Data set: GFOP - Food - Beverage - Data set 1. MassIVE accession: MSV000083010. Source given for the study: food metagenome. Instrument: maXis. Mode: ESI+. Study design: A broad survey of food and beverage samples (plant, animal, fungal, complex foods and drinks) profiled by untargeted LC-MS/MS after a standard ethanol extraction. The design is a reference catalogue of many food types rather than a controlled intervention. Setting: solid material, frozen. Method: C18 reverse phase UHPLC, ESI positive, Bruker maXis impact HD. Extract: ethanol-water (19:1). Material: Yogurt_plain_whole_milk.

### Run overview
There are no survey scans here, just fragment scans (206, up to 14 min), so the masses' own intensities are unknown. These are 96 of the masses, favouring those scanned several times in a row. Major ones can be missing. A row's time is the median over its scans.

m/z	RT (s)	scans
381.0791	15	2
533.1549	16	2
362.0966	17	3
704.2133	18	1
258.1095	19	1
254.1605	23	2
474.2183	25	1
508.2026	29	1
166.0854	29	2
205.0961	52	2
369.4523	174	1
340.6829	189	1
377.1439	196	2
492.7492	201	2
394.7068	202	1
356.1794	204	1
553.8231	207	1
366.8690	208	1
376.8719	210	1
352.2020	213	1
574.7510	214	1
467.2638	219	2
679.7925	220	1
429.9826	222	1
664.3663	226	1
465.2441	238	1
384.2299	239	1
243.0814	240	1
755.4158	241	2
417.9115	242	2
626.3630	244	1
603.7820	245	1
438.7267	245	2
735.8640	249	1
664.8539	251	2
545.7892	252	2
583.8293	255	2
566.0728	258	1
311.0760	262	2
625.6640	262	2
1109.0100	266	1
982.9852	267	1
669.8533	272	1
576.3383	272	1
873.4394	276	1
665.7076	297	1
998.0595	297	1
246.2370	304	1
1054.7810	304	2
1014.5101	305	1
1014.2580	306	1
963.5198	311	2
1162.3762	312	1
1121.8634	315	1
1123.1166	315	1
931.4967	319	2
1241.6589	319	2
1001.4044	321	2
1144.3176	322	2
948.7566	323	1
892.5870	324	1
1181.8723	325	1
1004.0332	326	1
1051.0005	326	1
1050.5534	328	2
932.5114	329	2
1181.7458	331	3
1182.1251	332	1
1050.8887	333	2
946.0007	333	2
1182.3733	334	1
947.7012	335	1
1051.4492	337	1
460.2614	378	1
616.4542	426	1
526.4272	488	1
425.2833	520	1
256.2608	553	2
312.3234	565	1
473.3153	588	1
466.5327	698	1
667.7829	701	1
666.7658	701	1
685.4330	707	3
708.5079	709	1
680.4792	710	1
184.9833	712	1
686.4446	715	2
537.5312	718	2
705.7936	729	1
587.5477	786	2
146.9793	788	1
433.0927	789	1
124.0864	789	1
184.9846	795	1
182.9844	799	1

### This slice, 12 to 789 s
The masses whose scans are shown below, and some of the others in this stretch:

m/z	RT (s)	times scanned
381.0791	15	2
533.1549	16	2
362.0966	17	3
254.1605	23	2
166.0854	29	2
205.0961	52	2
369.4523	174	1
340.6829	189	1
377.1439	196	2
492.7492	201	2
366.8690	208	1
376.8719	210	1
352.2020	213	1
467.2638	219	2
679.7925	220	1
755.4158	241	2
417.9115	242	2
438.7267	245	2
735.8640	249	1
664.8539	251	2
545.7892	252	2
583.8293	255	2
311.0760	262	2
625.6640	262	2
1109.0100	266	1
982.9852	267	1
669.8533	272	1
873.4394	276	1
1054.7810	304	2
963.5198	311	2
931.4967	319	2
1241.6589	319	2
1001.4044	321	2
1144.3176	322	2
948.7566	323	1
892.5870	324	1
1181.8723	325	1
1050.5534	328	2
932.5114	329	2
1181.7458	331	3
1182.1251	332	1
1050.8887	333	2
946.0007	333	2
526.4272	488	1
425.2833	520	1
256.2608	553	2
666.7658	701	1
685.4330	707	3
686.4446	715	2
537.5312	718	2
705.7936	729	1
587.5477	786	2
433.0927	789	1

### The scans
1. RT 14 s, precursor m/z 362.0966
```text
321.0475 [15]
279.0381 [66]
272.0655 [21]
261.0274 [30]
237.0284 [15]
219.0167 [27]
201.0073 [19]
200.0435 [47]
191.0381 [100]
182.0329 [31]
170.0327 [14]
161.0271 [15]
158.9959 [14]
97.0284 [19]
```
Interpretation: Precursor loses C6H10O5 to 200.0435, C6H12O6 to 182.0329. By mass alone: 97.0284 C5H5O2+.

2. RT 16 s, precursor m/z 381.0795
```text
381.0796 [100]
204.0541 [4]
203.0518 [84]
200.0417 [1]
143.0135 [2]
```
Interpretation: Composition C15H18NaO10+; not identified further. This scan alone may not settle the call.

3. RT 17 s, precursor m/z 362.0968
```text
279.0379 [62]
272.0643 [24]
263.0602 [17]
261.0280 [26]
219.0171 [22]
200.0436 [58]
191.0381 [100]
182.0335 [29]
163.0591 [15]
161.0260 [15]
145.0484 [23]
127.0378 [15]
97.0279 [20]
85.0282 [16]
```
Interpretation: Precursor loses C6H10O5 to 200.0436, C6H12O6 to 182.0335. By mass alone: 85.0282 C4H5O2+.

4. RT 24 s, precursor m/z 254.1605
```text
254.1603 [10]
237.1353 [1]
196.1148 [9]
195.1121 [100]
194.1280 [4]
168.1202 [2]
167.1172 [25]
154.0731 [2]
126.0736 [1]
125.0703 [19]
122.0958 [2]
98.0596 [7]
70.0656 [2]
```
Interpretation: Tentatively Verpacamide A, NC(N)=NCCCC1NC(=O)C2CCCN2C1=O or a related isomer (C11H19N5O2, [M+H]+). Likely class: Carboxylic acids and derivatives.

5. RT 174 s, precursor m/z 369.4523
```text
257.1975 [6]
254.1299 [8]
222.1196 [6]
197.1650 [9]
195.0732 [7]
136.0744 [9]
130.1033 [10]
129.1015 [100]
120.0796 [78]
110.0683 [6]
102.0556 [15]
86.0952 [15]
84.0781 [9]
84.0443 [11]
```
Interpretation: By mass alone: 120.0796 C8H10N+, 86.0952 C5H12N+, 84.0443 C4H6NO+.

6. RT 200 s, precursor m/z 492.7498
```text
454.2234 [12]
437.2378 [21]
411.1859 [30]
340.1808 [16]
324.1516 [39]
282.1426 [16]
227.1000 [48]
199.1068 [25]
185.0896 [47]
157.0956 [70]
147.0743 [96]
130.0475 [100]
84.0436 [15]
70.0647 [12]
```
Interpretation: By mass alone: 84.0436 C4H6NO+, 70.0647 C4H8N+.

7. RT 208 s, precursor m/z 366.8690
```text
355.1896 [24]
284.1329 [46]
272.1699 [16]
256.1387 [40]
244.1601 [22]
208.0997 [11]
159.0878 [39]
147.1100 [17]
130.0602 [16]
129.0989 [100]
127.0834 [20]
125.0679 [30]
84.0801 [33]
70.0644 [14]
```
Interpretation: By mass alone: 84.0801 C5H10N+, 70.0644 C4H8N+.

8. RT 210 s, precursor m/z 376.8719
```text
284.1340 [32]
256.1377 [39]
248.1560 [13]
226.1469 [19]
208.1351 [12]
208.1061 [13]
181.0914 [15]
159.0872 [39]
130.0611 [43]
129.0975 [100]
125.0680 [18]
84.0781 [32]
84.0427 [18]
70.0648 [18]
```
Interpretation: By mass alone: 70.0648 C4H8N+.

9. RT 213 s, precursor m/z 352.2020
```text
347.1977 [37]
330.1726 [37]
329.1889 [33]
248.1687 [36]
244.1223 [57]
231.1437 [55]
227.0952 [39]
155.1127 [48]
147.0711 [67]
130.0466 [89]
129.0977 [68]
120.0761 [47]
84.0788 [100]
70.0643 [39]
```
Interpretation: By mass alone: 70.0643 C4H8N+.

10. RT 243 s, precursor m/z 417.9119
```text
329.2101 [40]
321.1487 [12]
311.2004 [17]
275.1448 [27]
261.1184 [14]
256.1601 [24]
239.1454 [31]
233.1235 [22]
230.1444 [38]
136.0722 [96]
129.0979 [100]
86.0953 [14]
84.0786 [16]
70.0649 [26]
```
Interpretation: By mass alone: 86.0953 C5H12N+, 70.0649 C4H8N+.

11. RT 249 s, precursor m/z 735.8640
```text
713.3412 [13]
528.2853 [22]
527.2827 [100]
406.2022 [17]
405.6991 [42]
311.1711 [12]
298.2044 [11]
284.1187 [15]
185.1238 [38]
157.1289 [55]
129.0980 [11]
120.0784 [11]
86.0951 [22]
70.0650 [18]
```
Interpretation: By mass alone: 86.0951 C5H12N+, 70.0650 C4H8N+.

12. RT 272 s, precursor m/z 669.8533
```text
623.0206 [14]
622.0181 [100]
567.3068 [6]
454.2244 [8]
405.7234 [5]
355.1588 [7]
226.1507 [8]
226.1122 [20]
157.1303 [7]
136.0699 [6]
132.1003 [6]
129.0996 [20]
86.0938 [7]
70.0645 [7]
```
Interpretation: By mass alone: 70.0645 C4H8N+.

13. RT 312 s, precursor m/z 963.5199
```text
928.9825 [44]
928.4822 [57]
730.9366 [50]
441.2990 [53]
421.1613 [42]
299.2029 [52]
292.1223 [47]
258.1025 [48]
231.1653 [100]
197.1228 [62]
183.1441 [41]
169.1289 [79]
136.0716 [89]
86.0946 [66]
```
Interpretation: Precursor loses H2O + NH3 to 928.4822.

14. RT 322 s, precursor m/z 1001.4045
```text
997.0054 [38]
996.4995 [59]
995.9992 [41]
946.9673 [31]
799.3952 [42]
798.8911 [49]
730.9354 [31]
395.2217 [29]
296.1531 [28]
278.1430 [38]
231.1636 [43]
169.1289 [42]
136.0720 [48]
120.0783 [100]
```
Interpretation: No confident match or formula.

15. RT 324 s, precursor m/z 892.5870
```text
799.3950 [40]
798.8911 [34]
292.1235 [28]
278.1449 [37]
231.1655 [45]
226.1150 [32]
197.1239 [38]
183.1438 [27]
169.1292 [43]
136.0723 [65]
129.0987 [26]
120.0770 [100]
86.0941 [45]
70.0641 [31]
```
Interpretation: By mass alone: 70.0641 C4H8N+.

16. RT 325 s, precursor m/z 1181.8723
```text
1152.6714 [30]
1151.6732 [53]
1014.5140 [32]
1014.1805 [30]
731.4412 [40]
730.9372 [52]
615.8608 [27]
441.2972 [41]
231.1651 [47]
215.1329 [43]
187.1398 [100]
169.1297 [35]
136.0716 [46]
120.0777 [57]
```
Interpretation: Unknown.

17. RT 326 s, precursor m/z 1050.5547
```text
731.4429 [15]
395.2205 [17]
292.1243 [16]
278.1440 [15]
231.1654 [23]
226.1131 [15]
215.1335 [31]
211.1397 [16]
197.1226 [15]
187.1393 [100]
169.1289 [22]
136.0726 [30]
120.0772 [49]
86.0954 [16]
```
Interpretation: By mass alone: 86.0954 C5H12N+.

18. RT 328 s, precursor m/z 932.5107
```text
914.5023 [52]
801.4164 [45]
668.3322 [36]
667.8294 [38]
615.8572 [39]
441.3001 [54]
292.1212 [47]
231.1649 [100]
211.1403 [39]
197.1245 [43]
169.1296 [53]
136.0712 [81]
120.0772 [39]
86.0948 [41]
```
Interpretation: Ion C56H66N7O6+, likely [2M+NH4]+ of C28H31N3O3; structure open. Another ion of the same compound would help confirm this.

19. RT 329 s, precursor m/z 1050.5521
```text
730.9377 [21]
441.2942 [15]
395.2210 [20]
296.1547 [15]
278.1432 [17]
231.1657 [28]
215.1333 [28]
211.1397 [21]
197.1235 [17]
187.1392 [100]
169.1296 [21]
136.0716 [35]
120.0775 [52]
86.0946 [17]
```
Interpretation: Unknown.

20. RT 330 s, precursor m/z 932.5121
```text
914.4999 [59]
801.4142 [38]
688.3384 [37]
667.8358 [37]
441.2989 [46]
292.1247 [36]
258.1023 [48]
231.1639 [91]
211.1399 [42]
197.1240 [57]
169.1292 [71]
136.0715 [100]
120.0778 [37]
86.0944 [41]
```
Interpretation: Tentative composition C56H66N7O6+. Another ion of the same compound would help confirm this.

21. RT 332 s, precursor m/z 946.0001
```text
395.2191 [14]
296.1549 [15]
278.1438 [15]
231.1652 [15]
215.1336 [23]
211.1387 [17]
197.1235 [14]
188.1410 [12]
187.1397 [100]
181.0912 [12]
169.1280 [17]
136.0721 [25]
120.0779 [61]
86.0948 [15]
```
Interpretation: Unassigned.

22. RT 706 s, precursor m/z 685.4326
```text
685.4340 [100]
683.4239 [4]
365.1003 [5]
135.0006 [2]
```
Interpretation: Tentative composition C42H63NaO4P+. Another ion of the same compound would help confirm this.

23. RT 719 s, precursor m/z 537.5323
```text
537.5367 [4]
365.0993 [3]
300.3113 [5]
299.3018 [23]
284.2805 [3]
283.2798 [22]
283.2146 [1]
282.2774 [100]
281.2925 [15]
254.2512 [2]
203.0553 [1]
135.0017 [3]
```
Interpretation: Tentatively N-[2-(hexadecanoylamino)ethyl]hexadecanamide, CCCCCCCCCCCCCCCC(=O)NCCNC(=O)CCCCCCCCCCCCCCC or a related isomer (C34H68N2O2, [M+H]+). Likely class: Fatty Acyls.

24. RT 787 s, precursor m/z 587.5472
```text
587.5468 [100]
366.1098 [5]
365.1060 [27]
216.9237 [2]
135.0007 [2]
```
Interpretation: Tentative composition C36H72N2NaO2+. Another ion of the same compound would help confirm this.

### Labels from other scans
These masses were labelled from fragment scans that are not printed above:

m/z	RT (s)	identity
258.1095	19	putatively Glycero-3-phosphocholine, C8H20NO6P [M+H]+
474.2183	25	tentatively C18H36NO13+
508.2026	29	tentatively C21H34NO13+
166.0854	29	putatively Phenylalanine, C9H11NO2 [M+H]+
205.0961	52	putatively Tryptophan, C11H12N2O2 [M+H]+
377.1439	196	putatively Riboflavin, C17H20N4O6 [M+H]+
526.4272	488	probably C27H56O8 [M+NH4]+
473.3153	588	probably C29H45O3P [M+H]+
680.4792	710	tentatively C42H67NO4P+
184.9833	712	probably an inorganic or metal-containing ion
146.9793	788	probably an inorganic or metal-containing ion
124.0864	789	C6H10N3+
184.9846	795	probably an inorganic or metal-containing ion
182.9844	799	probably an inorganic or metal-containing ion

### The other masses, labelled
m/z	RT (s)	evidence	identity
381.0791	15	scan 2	probably C15H18NaO10+
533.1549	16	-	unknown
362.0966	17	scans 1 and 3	unknown
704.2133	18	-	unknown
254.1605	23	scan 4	tentatively Verpacamide A or an isomer, C11H19N5O2 [M+H]+
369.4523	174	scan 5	unknown
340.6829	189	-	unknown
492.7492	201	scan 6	unknown
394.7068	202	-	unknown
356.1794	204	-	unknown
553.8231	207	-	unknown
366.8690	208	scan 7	unknown
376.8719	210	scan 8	unknown
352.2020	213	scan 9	unknown
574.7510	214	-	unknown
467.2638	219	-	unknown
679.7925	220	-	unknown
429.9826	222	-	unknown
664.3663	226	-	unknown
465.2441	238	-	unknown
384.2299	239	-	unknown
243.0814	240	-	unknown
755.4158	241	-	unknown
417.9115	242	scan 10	unknown
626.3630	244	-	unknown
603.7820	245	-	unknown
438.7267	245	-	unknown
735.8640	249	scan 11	unknown
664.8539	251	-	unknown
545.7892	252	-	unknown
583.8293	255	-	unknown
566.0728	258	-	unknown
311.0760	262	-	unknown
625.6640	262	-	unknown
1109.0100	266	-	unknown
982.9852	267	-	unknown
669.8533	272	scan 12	unknown
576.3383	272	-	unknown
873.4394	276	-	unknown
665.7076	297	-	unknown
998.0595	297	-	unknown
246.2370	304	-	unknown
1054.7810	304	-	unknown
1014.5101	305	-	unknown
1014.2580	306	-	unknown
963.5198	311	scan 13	unknown
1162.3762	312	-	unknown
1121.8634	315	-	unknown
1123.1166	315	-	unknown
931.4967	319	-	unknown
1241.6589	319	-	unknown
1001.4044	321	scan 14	unknown
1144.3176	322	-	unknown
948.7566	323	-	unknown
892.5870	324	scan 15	unknown
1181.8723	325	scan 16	unknown
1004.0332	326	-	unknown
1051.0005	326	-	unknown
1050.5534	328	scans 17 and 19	unknown
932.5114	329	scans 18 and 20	probably C28H31N3O3 [2M+NH4]+
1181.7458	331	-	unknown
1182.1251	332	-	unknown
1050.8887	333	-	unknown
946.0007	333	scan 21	unknown
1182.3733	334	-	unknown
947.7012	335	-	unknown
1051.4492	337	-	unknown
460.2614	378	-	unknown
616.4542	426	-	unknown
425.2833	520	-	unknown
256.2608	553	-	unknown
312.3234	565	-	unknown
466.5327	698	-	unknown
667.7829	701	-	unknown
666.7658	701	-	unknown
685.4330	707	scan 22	tentatively C42H63NaO4P+
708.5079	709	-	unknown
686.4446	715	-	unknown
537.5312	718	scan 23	tentatively N-[2-(hexadecanoylamino)ethyl]hexadecanamide or an isomer, C34H68N2O2 [M+H]+, usually a lab contaminant
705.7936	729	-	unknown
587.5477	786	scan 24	tentatively C36H72N2NaO2+
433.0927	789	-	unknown